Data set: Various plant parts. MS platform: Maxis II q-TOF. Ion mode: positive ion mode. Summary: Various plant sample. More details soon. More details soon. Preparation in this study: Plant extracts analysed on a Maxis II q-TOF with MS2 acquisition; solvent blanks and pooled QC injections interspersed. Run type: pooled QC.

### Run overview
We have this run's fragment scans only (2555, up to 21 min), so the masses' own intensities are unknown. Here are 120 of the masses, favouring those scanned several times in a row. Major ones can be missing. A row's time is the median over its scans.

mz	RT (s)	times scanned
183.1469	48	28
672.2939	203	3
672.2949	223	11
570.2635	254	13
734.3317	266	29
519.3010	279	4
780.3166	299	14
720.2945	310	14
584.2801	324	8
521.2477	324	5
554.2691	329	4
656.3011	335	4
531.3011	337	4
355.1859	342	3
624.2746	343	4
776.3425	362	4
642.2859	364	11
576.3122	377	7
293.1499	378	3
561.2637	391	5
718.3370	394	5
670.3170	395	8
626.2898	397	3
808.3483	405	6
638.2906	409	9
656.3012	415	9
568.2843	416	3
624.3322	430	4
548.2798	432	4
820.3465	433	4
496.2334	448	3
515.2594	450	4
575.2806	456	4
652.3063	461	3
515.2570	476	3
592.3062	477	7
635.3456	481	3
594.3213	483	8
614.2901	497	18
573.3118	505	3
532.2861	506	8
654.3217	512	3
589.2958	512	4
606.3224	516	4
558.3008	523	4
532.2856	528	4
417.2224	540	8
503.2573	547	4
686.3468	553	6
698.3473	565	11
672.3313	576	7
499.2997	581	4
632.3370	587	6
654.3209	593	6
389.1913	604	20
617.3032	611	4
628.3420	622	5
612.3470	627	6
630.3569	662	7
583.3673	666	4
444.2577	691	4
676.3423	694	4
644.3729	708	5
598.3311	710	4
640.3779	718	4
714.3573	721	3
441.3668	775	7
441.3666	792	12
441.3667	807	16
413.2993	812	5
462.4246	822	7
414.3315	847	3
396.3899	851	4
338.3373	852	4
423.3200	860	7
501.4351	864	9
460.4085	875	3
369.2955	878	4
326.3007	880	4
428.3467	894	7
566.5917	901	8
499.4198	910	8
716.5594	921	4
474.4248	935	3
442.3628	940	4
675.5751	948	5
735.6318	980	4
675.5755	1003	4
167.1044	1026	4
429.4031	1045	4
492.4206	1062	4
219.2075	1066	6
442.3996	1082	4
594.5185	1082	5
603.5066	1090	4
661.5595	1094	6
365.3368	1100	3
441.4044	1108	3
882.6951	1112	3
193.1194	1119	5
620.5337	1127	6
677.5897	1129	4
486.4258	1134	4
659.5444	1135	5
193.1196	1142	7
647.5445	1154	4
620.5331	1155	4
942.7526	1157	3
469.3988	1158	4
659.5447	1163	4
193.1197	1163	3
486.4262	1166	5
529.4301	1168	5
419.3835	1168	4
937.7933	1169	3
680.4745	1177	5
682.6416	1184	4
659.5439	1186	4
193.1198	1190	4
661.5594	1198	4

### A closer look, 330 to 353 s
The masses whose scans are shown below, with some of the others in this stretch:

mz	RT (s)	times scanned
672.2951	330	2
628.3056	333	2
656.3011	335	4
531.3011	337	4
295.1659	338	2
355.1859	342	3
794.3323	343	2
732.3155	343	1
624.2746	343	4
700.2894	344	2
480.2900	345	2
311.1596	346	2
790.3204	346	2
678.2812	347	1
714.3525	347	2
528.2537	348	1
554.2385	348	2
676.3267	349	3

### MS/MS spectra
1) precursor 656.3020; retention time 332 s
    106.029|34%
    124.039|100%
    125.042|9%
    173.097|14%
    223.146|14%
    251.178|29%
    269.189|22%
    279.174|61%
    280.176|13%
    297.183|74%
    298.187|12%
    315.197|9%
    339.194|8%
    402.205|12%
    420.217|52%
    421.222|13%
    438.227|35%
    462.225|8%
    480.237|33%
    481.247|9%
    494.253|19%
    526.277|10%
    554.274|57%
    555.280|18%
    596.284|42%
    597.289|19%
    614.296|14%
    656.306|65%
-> Likely formula C35H45NO11 ([M+H]+, ion C35H46NO11+). A better scan would help confirm this. Estimated probability 0.77.
Annotated peaks:
- m/z 106.029 C6H4NO+
- m/z 124.039 C6H6NO2+
- m/z 173.097 C12H13O+
- m/z 223.146 C17H19+
- m/z 251.178 C19H23+
- m/z 269.189 C19H25O+
- m/z 279.174 C20H23O+
- m/z 297.183 C20H25O2+
- m/z 315.197 C20H27O3+
- m/z 339.194 C22H27O3+
- m/z 402.205 C26H28NO3+
- m/z 438.227 C26H32NO5+
- m/z 462.225 C28H32NO5+
- m/z 480.237 C28H34NO6+
- m/z 481.247 C25H37O9+
- m/z 494.253 C29H36NO6+
- m/z 526.277 C30H40NO7+
- m/z 554.274 C31H40NO8+
- m/z 596.284 C33H42NO9+ (C2H4O2 lost)
- m/z 614.296 C33H44NO10+ (C2H2O lost)
- m/z 656.306 C35H46NO11+ precursor
Possible structures for C35H45NO11 [M+H]+ (probability):
- C=C1CC(OC(C)=O)C(OC(=O)c2cccnc2)C(C)(C)C=CC(C)C(=O)C2(OC(C)=O)CC(C)C(OC(=O)CC)C2C1OC(C)=O, p=0.33
- not listed, p=0.67

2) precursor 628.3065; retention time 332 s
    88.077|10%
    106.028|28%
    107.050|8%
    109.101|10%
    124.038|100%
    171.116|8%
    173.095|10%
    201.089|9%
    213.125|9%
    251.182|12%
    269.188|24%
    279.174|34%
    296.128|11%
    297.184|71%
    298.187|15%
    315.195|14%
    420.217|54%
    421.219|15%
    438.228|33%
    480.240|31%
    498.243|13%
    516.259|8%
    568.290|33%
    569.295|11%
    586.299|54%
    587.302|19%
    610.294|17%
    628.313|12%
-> Tentatively C=C1CC(OC(C)=O)C(OC(=O)c2cccnc2)C(C)(C)C=CC(C)C(=O)C2(OC(C)=O)CC(C)C(OC(=O)C(C)C)C2C1O or a related isomer (C34H45NO10, [M+H]+). Estimated probability 0.51.
Annotated peaks:
- m/z 88.077 C4H10NO+
- m/z 106.028 C6H4NO+
- m/z 107.050 C7H7O+
- m/z 109.101 C8H13+
- m/z 124.038 C6H6NO2+
- m/z 171.116 C13H15+
- m/z 173.095 C12H13O+
- m/z 201.089 C13H13O2+
- m/z 213.125 C15H17O+
- m/z 251.182 C19H23+
- m/z 269.188 C19H25O+
- m/z 279.174 C20H23O+
- m/z 296.128 C18H18NO3+
- m/z 297.184 C20H25O2+
- m/z 315.195 C20H27O3+
- m/z 480.240 C28H34NO6+
- m/z 498.243 C28H36NO7+
- m/z 516.259 C28H38NO8+
- m/z 568.290 C32H42NO8+ (C2H4O2 lost)
- m/z 586.299 C32H44NO9+ (C2H2O lost)
- m/z 610.294 C34H44NO9+ (H2O lost)
- m/z 628.313 C34H46NO10+ precursor

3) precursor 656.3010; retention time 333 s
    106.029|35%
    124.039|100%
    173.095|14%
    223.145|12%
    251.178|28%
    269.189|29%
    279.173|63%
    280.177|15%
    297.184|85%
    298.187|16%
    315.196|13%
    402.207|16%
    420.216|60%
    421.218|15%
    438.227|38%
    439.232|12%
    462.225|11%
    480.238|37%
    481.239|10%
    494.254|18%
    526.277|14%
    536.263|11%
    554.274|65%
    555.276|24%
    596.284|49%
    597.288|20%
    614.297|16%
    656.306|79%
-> Likely formula C35H45NO11 ([M+H]+, ion C35H46NO11+). Estimated probability 0.82.
Annotated peaks:
- m/z 106.029 C6H4NO+
- m/z 124.039 C6H6NO2+
- m/z 173.095 C12H13O+
- m/z 223.145 C17H19+
- m/z 251.178 C19H23+
- m/z 269.189 C19H25O+
- m/z 279.173 C20H23O+
- m/z 297.184 C20H25O2+
- m/z 315.196 C20H27O3+
- m/z 420.216 C26H30NO4+
- m/z 438.227 C26H32NO5+
- m/z 462.225 C28H32NO5+
- m/z 494.254 C29H36NO6+
- m/z 526.277 C30H40NO7+
- m/z 536.263 C31H38NO7+
- m/z 554.274 C31H40NO8+
- m/z 596.284 C33H42NO9+ (C2H4O2 lost)
- m/z 614.297 C33H44NO10+ (C2H2O lost)
- m/z 656.306 C35H46NO11+ precursor
Possible structures for C35H45NO11 [M+H]+ (probability):
- C=C1CC(OC(C)=O)C(OC(=O)c2cccnc2)C(C)(C)C=CC(C)C(=O)C2(OC(C)=O)CC(C)C(OC(=O)CC)C2C1OC(C)=O, p=0.36
- not listed, p=0.64

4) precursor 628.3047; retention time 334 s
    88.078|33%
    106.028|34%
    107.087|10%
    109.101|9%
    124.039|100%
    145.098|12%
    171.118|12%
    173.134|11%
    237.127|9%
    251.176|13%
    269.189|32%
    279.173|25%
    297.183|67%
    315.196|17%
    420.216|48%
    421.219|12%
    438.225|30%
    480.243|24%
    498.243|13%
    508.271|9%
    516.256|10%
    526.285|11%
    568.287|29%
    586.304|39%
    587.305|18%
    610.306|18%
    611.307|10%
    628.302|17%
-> Tentatively C=C1CC(OC(C)=O)C(OC(=O)c2cccnc2)C(C)(C)C=CC(C)C(=O)C2(OC(C)=O)CC(C)C(OC(=O)C(C)C)C2C1O or a related isomer (C34H45NO10, [M+H]+). Estimated probability 0.51.
Annotated peaks:
- m/z 106.028 C6H4NO+
- m/z 107.087 C8H11+
- m/z 109.101 C8H13+
- m/z 124.039 C6H6NO2+
- m/z 171.118 C13H15+
- m/z 237.127 C17H17O+
- m/z 251.176 C19H23+
- m/z 269.189 C19H25O+
- m/z 279.173 C20H23O+
- m/z 297.183 C20H25O2+
- m/z 315.196 C20H27O3+
- m/z 420.216 C26H30NO4+
- m/z 438.225 C26H32NO5+
- m/z 480.243 C28H34NO6+
- m/z 498.243 C28H36NO7+
- m/z 508.271 C30H38NO6+
- m/z 516.256 C28H38NO8+
- m/z 568.287 C32H42NO8+ (C2H4O2 lost)
- m/z 586.304 C32H44NO9+ (C2H2O lost)
- m/z 610.306 C34H44NO9+ (H2O lost)

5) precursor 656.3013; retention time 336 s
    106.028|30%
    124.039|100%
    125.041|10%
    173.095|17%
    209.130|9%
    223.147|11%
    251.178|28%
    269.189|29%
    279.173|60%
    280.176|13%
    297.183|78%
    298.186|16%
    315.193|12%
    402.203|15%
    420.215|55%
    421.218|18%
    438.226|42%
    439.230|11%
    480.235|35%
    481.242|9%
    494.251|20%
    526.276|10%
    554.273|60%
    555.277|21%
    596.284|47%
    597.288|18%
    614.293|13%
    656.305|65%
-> Likely formula C35H45NO11 ([M+H]+, ion C35H46NO11+). Estimated probability 0.82.
Annotated peaks:
- m/z 106.028 C6H4NO+
- m/z 124.039 C6H6NO2+
- m/z 173.095 C12H13O+
- m/z 209.130 C16H17+
- m/z 223.147 C17H19+
- m/z 251.178 C19H23+
- m/z 269.189 C19H25O+
- m/z 279.173 C20H23O+
- m/z 297.183 C20H25O2+
- m/z 315.193 C20H27O3+
- m/z 402.203 C26H28NO3+
- m/z 420.215 C26H30NO4+
- m/z 438.226 C26H32NO5+
- m/z 480.235 C28H34NO6+
- m/z 494.251 C29H36NO6+
- m/z 526.276 C30H40NO7+
- m/z 554.273 C31H40NO8+
- m/z 596.284 C33H42NO9+ (C2H4O2 lost)
- m/z 614.293 C33H44NO10+ (C2H2O lost)
- m/z 656.305 C35H46NO11+ precursor
Possible structures for C35H45NO11 [M+H]+ (probability):
- C=C1CC(OC(C)=O)C(OC(=O)c2cccnc2)C(C)(C)C=CC(C)C(=O)C2(OC(C)=O)CC(C)C(OC(=O)CC)C2C1OC(C)=O, p=0.36
- not listed, p=0.64

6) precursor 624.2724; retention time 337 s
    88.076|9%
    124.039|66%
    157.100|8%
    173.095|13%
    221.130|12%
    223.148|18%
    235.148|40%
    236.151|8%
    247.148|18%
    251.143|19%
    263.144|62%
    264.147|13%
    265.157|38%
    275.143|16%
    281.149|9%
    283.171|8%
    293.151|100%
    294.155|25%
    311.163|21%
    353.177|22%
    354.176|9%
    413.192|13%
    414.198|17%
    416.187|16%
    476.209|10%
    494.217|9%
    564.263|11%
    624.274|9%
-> Likely formula C34H41NO10 ([M+H]+, ion C34H42NO10+). A better scan would help confirm this. Estimated probability 0.81.
Annotated peaks:
- m/z 88.076 C4H10NO+
- m/z 124.039 C6H6NO2+
- m/z 157.100 C12H13+
- m/z 173.095 C12H13O+
- m/z 221.130 C17H17+
- m/z 223.148 C17H19+
- m/z 235.148 C18H19+
- m/z 247.148 C19H19+
- m/z 251.143 C18H19O+
- m/z 263.144 C19H19O+
- m/z 265.157 C19H21O+
- m/z 275.143 C20H19O+
- m/z 283.171 C19H23O2+
- m/z 293.151 C20H21O2+
- m/z 311.163 C20H23O3+
- m/z 354.176 C14H28NO9+
- m/z 476.209 C28H30NO6+
- m/z 494.217 C28H32NO7+
- m/z 564.263 C32H38NO8+ (C2H4O2 lost)
- m/z 624.274 C34H42NO10+ precursor
Possible structures for C34H41NO10 [M+H]+ (probability):
- C=C(C)C1C=CC(OC(=O)c2cccnc2)C23COC(C)(C(=O)C4(OC(C)=O)CC(C)C(OC(=O)CC)C4C2OC(=O)CC)C13, p=0.08
- C=C(C)C1C=CC(OC(=O)c2ccccn2)C23COC(C)(C(=O)C4(OC(C)=O)CC(C)C(OC(=O)CC)C4C2OC(=O)CC)C13, p=0.05
- not listed, p=0.87

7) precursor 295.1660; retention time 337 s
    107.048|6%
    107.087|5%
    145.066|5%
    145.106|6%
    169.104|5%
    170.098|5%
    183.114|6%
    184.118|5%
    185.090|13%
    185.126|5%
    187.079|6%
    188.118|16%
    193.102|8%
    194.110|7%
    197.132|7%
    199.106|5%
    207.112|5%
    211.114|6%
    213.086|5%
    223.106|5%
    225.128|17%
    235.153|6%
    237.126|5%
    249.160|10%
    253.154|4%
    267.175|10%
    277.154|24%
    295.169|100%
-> Composition C20H23O2+; not identified further. A better scan would help confirm this.

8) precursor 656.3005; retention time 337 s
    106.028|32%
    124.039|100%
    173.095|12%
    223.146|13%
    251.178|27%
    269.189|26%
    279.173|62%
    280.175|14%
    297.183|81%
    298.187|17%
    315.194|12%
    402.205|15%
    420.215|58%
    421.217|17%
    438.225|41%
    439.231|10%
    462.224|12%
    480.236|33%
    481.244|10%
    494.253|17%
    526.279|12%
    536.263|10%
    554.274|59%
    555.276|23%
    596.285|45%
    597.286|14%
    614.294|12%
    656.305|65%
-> Likely formula C35H45NO11 ([M+H]+, ion C35H46NO11+). A better scan would help confirm this. Estimated probability 0.73.
Annotated peaks:
- m/z 106.028 C6H4NO+
- m/z 124.039 C6H6NO2+
- m/z 173.095 C12H13O+
- m/z 223.146 C17H19+
- m/z 251.178 C19H23+
- m/z 269.189 C19H25O+
- m/z 279.173 C20H23O+
- m/z 297.183 C20H25O2+
- m/z 315.194 C20H27O3+
- m/z 402.205 C26H28NO3+
- m/z 420.215 C26H30NO4+
- m/z 438.225 C26H32NO5+
- m/z 462.224 C28H32NO5+
- m/z 480.236 C28H34NO6+
- m/z 481.244 C25H37O9+
- m/z 494.253 C29H36NO6+
- m/z 526.279 C30H40NO7+
- m/z 536.263 C31H38NO7+
- m/z 554.274 C31H40NO8+
- m/z 596.285 C33H42NO9+ (C2H4O2 lost)
- m/z 614.294 C33H44NO10+ (C2H2O lost)
- m/z 656.305 C35H46NO11+ precursor
Possible structures for C35H45NO11 [M+H]+ (probability):
- C=C1CC(OC(C)=O)C(OC(=O)c2cccnc2)C(C)(C)C=CC(C)C(=O)C2(OC(C)=O)CC(C)C(OC(=O)CC)C2C1OC(C)=O, p=0.33
- not listed, p=0.67

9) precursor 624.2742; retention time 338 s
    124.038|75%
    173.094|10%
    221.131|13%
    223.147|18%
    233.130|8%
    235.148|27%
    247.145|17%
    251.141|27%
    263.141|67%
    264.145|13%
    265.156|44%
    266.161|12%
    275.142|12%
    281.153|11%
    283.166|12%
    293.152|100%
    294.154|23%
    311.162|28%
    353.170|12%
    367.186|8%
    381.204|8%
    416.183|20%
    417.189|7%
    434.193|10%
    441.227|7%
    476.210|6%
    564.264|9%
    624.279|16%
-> Tentatively C=C(C)C1C=CC(OC(=O)c2cccnc2)C23COC(C)(C(=O)C4(OC(C)=O)CC(C)C(OC(=O)CC)C4C2OC(=O)CC)C13 or a related isomer (C34H41NO10, [M+H]+). Estimated probability 0.51.
Annotated peaks:
- m/z 124.038 C6H6NO2+
- m/z 173.094 C12H13O+
- m/z 221.131 C17H17+
- m/z 223.147 C17H19+
- m/z 233.130 C18H17+
- m/z 235.148 C18H19+
- m/z 247.145 C19H19+
- m/z 251.141 C18H19O+
- m/z 263.141 C19H19O+
- m/z 265.156 C19H21O+
- m/z 275.142 C20H19O+
- m/z 281.153 C19H21O2+
- m/z 283.166 C19H23O2+
- m/z 293.152 C20H21O2+
- m/z 311.162 C20H23O3+
- m/z 353.170 C22H25O4+
- m/z 367.186 C23H27O4+
- m/z 381.204 C24H29O4+
- m/z 416.183 C26H26NO4+
- m/z 441.227 C26H33O6+
- m/z 476.210 C28H30NO6+
- m/z 564.264 C32H38NO8+ (C2H4O2 lost)
- m/z 624.279 C34H42NO10+ precursor
Possible structures for C34H41NO10 [M+H]+ (probability):
- C=C(C)C1C=CC(OC(=O)c2cccnc2)C23COC(C)(C(=O)C4(OC(C)=O)CC(C)C(OC(=O)CC)C4C2OC(=O)CC)C13, p=0.08
- C=C(C)C1C=CC(OC(=O)c2ccccn2)C23COC(C)(C(=O)C4(OC(C)=O)CC(C)C(OC(=O)CC)C4C2OC(=O)CC)C13, p=0.06
- not listed, p=0.86

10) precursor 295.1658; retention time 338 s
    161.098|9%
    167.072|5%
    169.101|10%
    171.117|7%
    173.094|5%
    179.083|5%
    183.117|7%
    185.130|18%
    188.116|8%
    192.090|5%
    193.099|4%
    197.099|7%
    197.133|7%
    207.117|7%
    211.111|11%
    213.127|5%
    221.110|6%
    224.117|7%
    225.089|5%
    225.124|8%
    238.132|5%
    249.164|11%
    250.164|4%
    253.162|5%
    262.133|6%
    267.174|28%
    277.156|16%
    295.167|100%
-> Composition C20H23O2+; not identified further. A better scan would help confirm this. Estimated probability 0.94.
Annotated peaks:
- m/z 169.101 C13H13+
- m/z 171.117 C13H15+
- m/z 173.094 C12H13O+
- m/z 183.117 C14H15+
- m/z 193.099 C15H13+
- m/z 197.133 C15H17+ (C5H6O2 lost)
- m/z 207.117 C16H15+ (C4H8O2 lost)
- m/z 211.111 C15H15O+ (C5H8O lost)
- m/z 213.127 C15H17O+ (C5H6O lost)
- m/z 225.089 C15H13O2+ (C5H10 lost)
- m/z 249.164 C19H21+ (CH2O2 lost)
- m/z 267.174 C19H23O+ (CO lost)
- m/z 277.156 C20H21O+ (H2O lost)
- m/z 295.167 C20H23O2+ precursor

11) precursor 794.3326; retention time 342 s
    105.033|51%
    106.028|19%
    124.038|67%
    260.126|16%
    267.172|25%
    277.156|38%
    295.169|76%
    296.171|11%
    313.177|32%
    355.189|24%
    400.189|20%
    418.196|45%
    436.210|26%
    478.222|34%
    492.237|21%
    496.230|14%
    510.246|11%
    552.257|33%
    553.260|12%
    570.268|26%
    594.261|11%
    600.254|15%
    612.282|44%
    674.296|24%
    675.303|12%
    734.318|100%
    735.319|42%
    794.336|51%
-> Ion formula probably C42H52NO14+. Estimated probability 0.67.
Annotated peaks:
- m/z 105.033 C7H5O+
- m/z 106.028 C6H4NO+
- m/z 124.038 C6H6NO2+
- m/z 260.126 C15H18NO3+
- m/z 267.172 C19H23O+
- m/z 277.156 C20H21O+
- m/z 295.169 C20H23O2+
- m/z 313.177 C20H25O3+
- m/z 355.189 C22H27O4+
- m/z 400.189 C26H26NO3+
- m/z 496.230 C28H34NO7+
- m/z 510.246 C29H36NO7+
- m/z 552.257 C31H38NO8+
- m/z 600.254 C35H38NO8+
- m/z 612.282 C33H42NO10+
- m/z 674.296 C38H44NO10+
- m/z 675.303 C35H47O13+
- m/z 734.318 C40H48NO12+ (C2H4O2 lost)
- m/z 794.336 C42H52NO14+ precursor

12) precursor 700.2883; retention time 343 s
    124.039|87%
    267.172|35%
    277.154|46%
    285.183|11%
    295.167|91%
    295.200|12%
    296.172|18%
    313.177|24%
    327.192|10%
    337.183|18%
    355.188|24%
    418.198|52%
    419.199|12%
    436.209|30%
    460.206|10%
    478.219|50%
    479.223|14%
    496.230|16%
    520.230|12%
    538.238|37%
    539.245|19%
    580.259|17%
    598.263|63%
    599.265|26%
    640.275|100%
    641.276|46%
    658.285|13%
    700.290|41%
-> Likely Jatrophane 1, C=C1C(OC(C)=O)CC(OC(=O)c2cccnc2)C(C)(C)C=CC(C)C(=O)C2(OC(C)=O)CC(C)(OC(C)=O)C(OC(C)=O)C2C1OC(C)=O or a close isomer (C36H45NO13, [M+H]+). Estimated probability 0.79.
Annotated peaks:
- m/z 124.039 C6H6NO2+
- m/z 267.172 C19H23O+
- m/z 285.183 C19H25O2+
- m/z 295.167 C20H23O2+
- m/z 313.177 C20H25O3+
- m/z 327.192 C21H27O3+
- m/z 355.188 C22H27O4+
- m/z 418.198 C26H28NO4+
- m/z 436.209 C26H30NO5+
- m/z 478.219 C28H32NO6+
- m/z 496.230 C28H34NO7+
- m/z 520.230 C30H34NO7+
- m/z 538.238 C30H36NO8+
- m/z 580.259 C32H38NO9+
- m/z 598.263 C32H40NO10+
- m/z 640.275 C34H42NO11+ (C2H4O2 lost)
- m/z 658.285 C34H44NO12+ (C2H2O lost)
- m/z 700.290 C36H46NO13+ precursor
Possible structures for C36H45NO13 [M+H]+ (probability):
- Jatrophane 1, C=C1C(OC(C)=O)CC(OC(=O)c2cccnc2)C(C)(C)C=CC(C)C(=O)C2(OC(C)=O)CC(C)(OC(C)=O)C(OC(C)=O)C2C1OC(C)=O, p=0.10
- not listed, p=0.90

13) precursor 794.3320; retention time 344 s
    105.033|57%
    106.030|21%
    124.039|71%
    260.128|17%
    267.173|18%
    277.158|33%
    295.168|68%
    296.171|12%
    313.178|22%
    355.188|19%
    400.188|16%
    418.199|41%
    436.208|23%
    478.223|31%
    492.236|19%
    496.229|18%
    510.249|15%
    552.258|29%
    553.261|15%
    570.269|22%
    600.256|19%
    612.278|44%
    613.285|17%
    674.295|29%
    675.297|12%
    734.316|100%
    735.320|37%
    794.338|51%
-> Ion formula probably C42H52NO14+. Estimated probability 0.67.
Annotated peaks:
- m/z 105.033 C7H5O+
- m/z 106.030 C6H4NO+
- m/z 124.039 C6H6NO2+
- m/z 260.128 C15H18NO3+
- m/z 267.173 C19H23O+
- m/z 277.158 C20H21O+
- m/z 295.168 C20H23O2+
- m/z 313.178 C20H25O3+
- m/z 355.188 C22H27O4+
- m/z 400.188 C26H26NO3+
- m/z 418.199 C26H28NO4+
- m/z 492.236 C29H34NO6+
- m/z 496.229 C28H34NO7+
- m/z 600.256 C35H38NO8+
- m/z 674.295 C38H44NO10+
- m/z 734.316 C40H48NO12+ (C2H4O2 lost)
- m/z 794.338 C42H52NO14+ precursor

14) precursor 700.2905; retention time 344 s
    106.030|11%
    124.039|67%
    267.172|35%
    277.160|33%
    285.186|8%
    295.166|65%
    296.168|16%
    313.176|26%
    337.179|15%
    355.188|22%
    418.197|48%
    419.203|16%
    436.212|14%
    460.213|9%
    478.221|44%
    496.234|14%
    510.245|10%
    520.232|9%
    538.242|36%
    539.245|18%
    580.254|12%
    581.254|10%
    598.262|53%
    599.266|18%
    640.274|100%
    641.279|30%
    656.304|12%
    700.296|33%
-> Ion formula probably C36H46NO13+. Estimated probability 0.82.
Annotated peaks:
- m/z 106.030 C6H4NO+
- m/z 124.039 C6H6NO2+
- m/z 267.172 C19H23O+
- m/z 277.160 C20H21O+
- m/z 285.186 C19H25O2+
- m/z 295.166 C20H23O2+
- m/z 313.176 C20H25O3+
- m/z 337.179 C22H25O3+
- m/z 355.188 C22H27O4+
- m/z 478.221 C28H32NO6+
- m/z 510.245 C29H36NO7+
- m/z 520.232 C30H34NO7+
- m/z 538.242 C30H36NO8+
- m/z 580.254 C32H38NO9+
- m/z 581.254 C29H41O12+
- m/z 598.262 C32H40NO10+
- m/z 640.274 C34H42NO11+ (C2H4O2 lost)
- m/z 656.304 C35H46NO11+ (CO2 lost)
- m/z 700.296 C36H46NO13+ precursor

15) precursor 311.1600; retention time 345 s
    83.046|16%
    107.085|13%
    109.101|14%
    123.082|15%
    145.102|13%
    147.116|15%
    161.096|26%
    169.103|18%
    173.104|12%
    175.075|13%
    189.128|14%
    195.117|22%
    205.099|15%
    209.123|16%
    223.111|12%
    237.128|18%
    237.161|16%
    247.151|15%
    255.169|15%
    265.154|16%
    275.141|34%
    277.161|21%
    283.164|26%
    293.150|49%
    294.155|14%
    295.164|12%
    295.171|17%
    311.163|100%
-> Ion formula probably C20H23O3+. A better scan would help confirm this. Estimated probability 0.79.
Annotated peaks:
- m/z 107.085 C8H11+
- m/z 109.101 C8H13+
- m/z 145.102 C11H13+
- m/z 147.116 C11H15+
- m/z 161.096 C11H13O+
- m/z 169.103 C13H13+
- m/z 175.075 C11H11O2+
- m/z 189.128 C13H17O+
- m/z 195.117 C15H15+
- m/z 205.099 C16H13+
- m/z 223.111 C16H15O+ (C4H8O2 lost)
- m/z 237.128 C17H17O+ (C3H6O2 lost)
- m/z 237.161 C18H21+ (C2H2O3 lost)
- m/z 275.141 C20H19O+ (2 H2O lost)
- m/z 293.150 C20H21O2+ (H2O lost)
- m/z 311.163 C20H23O3+ precursor

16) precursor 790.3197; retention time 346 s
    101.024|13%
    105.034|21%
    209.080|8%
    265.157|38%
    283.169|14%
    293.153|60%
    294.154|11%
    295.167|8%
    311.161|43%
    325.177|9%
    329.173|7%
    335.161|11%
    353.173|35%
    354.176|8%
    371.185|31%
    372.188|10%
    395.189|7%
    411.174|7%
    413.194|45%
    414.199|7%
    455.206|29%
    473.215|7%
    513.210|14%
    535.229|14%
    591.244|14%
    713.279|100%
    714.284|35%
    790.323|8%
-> Tentatively CC(=O)OCC(=O)OC1C2C(OC(=O)c3ccccc3)C(C)CC2(O)C(OC(C)=O)C2(C)C3C(CC1(OC(C)=O)C2OC(C)=O)C(=O)C(C)(C)C3OC(C)=O or a related isomer (C39H48O16, [M+NH4]+). Estimated probability 0.51.
Annotated peaks:
- m/z 101.024 C4H5O3+
- m/z 105.034 C7H5O+
- m/z 209.080 C11H13O4+
- m/z 265.157 C19H21O+
- m/z 283.169 C19H23O2+
- m/z 293.153 C20H21O2+
- m/z 295.167 C20H23O2+
- m/z 311.161 C20H23O3+
- m/z 325.177 C21H25O3+
- m/z 329.173 C20H25O4+
- m/z 335.161 C22H23O3+
- m/z 353.173 C22H25O4+
- m/z 371.185 C22H27O5+
- m/z 411.174 C31H23O+
- m/z 413.194 C24H29O6+
- m/z 455.206 C26H31O7+
- m/z 473.215 C26H33O8+
- m/z 513.210 C28H33O9+
- m/z 535.229 C31H35O8+
- m/z 591.244 C30H39O12+
- m/z 713.279 C37H45O14+ (C2H7NO2 lost)
- m/z 790.323 C39H52NO16+ precursor
Possible structures for C39H48O16 [M+NH4]+ (probability):
- CC(=O)OCC(=O)OC1C2C(OC(=O)c3ccccc3)C(C)CC2(O)C(OC(C)=O)C2(C)C3C(CC1(OC(C)=O)C2OC(C)=O)C(=O)C(C)(C)C3OC(C)=O, p=0.23
- not listed, p=0.77

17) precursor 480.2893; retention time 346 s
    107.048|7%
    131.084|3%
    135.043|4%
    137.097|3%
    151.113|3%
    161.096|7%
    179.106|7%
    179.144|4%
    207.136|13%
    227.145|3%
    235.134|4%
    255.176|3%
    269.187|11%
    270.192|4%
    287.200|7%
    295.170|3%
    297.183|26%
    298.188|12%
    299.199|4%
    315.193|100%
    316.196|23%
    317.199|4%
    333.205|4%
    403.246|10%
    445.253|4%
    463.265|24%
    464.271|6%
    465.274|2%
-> Likely formula C26H38O7 ([M+NH4]+, ion C26H42NO7+). A better scan would help confirm this. Estimated probability 0.91.
Annotated peaks:
- m/z 107.048 C7H7O+
- m/z 161.096 C11H13O+
- m/z 179.106 C11H15O2+
- m/z 179.144 C12H19O+
- m/z 207.136 C13H19O2+
- m/z 269.187 C19H25O+
- m/z 287.200 C19H27O2+
- m/z 299.199 C20H27O2+
- m/z 315.193 C20H27O3+
- m/z 403.246 C24H35O5+ (C2H7NO2 lost)
- m/z 445.253 C26H37O6+ (H2O + NH3 lost)
- m/z 463.265 C26H39O7+ (NH3 lost)

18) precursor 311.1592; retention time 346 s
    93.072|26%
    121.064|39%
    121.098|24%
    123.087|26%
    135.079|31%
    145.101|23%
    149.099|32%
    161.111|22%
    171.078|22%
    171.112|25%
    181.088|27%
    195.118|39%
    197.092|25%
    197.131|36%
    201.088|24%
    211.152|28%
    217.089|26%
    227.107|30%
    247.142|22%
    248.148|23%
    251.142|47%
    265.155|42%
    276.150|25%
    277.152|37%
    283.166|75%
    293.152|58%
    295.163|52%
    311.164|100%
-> Precursor loses CO to 283.166, CH2O2 to 265.155, CH2O2 + H2O to 247.142. No confident formula. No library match.

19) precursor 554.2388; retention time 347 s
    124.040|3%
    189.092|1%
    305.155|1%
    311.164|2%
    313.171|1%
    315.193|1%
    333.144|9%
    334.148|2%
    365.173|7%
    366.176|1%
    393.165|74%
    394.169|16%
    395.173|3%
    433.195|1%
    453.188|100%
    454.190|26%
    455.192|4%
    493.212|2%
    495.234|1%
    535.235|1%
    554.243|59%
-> Ranked ion formulas (unconfirmed): C30H36NO9+, score 0.21. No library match.

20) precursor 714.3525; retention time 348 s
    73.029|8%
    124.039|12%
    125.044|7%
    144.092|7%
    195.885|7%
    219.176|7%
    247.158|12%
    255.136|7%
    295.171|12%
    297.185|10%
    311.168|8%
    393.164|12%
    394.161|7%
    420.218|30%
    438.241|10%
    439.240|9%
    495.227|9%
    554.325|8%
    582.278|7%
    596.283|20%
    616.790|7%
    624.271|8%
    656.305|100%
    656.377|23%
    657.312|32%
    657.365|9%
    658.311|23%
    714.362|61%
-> Fragments with one fitting formula: 73.029 C3H5O2+. Ranked ion formulas (unconfirmed): C35H56NO12S+, score 0.15. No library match.

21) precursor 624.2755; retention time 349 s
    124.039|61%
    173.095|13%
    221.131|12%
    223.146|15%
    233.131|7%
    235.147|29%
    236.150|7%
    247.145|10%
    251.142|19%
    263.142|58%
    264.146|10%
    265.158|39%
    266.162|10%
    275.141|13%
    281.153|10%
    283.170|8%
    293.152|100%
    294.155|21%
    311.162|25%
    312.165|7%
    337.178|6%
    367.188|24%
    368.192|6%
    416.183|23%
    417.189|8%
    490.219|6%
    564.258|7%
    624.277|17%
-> Tentatively C=C(C)C1C=CC(OC(=O)c2cccnc2)C23COC(C)(C(=O)C4(OC(C)=O)CC(C)C(OC(=O)CC)C4C2OC(=O)CC)C13 or a related isomer (C34H41NO10, [M+H]+). Estimated probability 0.51.
Annotated peaks:
- m/z 124.039 C6H6NO2+
- m/z 173.095 C12H13O+
- m/z 221.131 C17H17+
- m/z 223.146 C17H19+
- m/z 233.131 C18H17+
- m/z 235.147 C18H19+
- m/z 247.145 C19H19+
- m/z 251.142 C18H19O+
- m/z 263.142 C19H19O+
- m/z 265.158 C19H21O+
- m/z 275.141 C20H19O+
- m/z 281.153 C19H21O2+
- m/z 283.170 C19H23O2+
- m/z 293.152 C20H21O2+
- m/z 311.162 C20H23O3+
- m/z 337.178 C22H25O3+
- m/z 367.188 C23H27O4+
- m/z 416.183 C26H26NO4+
- m/z 417.189 C23H29O7+
- m/z 490.219 C29H32NO6+
- m/z 564.258 C32H38NO8+ (C2H4O2 lost)
- m/z 624.277 C34H42NO10+ precursor
Possible structures for C34H41NO10 [M+H]+ (probability):
- C=C(C)C1C=CC(OC(=O)c2cccnc2)C23COC(C)(C(=O)C4(OC(C)=O)CC(C)C(OC(=O)CC)C4C2OC(=O)CC)C13, p=0.08
- C=C(C)C1C=CC(OC(=O)c2ccccn2)C23COC(C)(C(=O)C4(OC(C)=O)CC(C)C(OC(=O)CC)C4C2OC(=O)CC)C13, p=0.06
- not listed, p=0.86

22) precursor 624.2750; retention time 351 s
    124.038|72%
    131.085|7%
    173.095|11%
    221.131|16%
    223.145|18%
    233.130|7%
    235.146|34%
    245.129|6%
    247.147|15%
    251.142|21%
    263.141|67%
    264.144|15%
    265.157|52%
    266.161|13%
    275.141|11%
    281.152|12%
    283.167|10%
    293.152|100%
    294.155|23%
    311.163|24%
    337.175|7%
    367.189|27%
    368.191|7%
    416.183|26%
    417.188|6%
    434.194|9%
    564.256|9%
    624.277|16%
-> Tentatively C=C(C)C1C=CC(OC(=O)c2cccnc2)C23COC(C)(C(=O)C4(OC(C)=O)CC(C)C(OC(=O)CC)C4C2OC(=O)CC)C13 or a related isomer (C34H41NO10, [M+H]+). Estimated probability 0.51.
Annotated peaks:
- m/z 124.038 C6H6NO2+
- m/z 131.085 C10H11+
- m/z 173.095 C12H13O+
- m/z 221.131 C17H17+
- m/z 223.145 C17H19+
- m/z 233.130 C18H17+
- m/z 235.146 C18H19+
- m/z 245.129 C19H17+
- m/z 247.147 C19H19+
- m/z 251.142 C18H19O+
- m/z 263.141 C19H19O+
- m/z 265.157 C19H21O+
- m/z 275.141 C20H19O+
- m/z 281.152 C19H21O2+
- m/z 283.167 C19H23O2+
- m/z 293.152 C20H21O2+
- m/z 311.163 C20H23O3+
- m/z 337.175 C22H25O3+
- m/z 367.189 C23H27O4+
- m/z 416.183 C26H26NO4+
- m/z 434.194 C26H28NO5+
- m/z 564.256 C32H38NO8+ (C2H4O2 lost)
- m/z 624.277 C34H42NO10+ precursor
Possible structures for C34H41NO10 [M+H]+ (probability):
- C=C(C)C1C=CC(OC(=O)c2cccnc2)C23COC(C)(C(=O)C4(OC(C)=O)CC(C)C(OC(=O)CC)C4C2OC(=O)CC)C13, p=0.08
- C=C(C)C1C=CC(OC(=O)c2ccccn2)C23COC(C)(C(=O)C4(OC(C)=O)CC(C)C(OC(=O)CC)C4C2OC(=O)CC)C13, p=0.06
- not listed, p=0.86

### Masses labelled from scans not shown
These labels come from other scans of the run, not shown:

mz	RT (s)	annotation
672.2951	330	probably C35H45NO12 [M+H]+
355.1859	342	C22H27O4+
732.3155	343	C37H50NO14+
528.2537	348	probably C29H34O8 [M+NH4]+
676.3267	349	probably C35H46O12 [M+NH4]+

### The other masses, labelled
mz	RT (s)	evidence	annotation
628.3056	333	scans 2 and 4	tentatively C=C1CC(OC(C)=O)C(OC(=O)c2cccnc2)C(C)(C)C=CC(C)C(=O)C2(OC(C)=O)CC(C)C(OC(=O)C(C)C)C2C1O or an isomer, C34H45NO10 [M+H]+
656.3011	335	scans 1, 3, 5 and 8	probably C35H45NO11 [M+H]+
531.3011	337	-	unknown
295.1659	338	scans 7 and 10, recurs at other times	probably C20H23O2+ (perhaps background, or a peak's tail)
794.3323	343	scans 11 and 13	tentatively C42H52NO14+
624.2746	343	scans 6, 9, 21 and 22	tentatively C=C(C)C1C=CC(OC(=O)c2cccnc2)C23COC(C)(C(=O)C4(OC(C)=O)CC(C)C(OC(=O)CC)C4C2OC(=O)CC)C13 or an isomer, C34H41NO10 [M+H]+
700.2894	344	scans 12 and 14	likely Jatrophane 1 or an isomer, C36H45NO13 [M+H]+
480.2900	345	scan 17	probably C26H38O7 [M+NH4]+
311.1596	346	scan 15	tentatively C20H23O3+
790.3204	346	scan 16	tentatively CC(=O)OCC(=O)OC1C2C(OC(=O)c3ccccc3)C(C)CC2(O)C(OC(C)=O)C2(C)C3C(CC1(OC(C)=O)C2OC(C)=O)C(=O)C(C)(C)C3OC(C)=O or an isomer, C39H48O16 [M+NH4]+
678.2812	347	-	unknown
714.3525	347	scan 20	unknown
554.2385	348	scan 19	unknown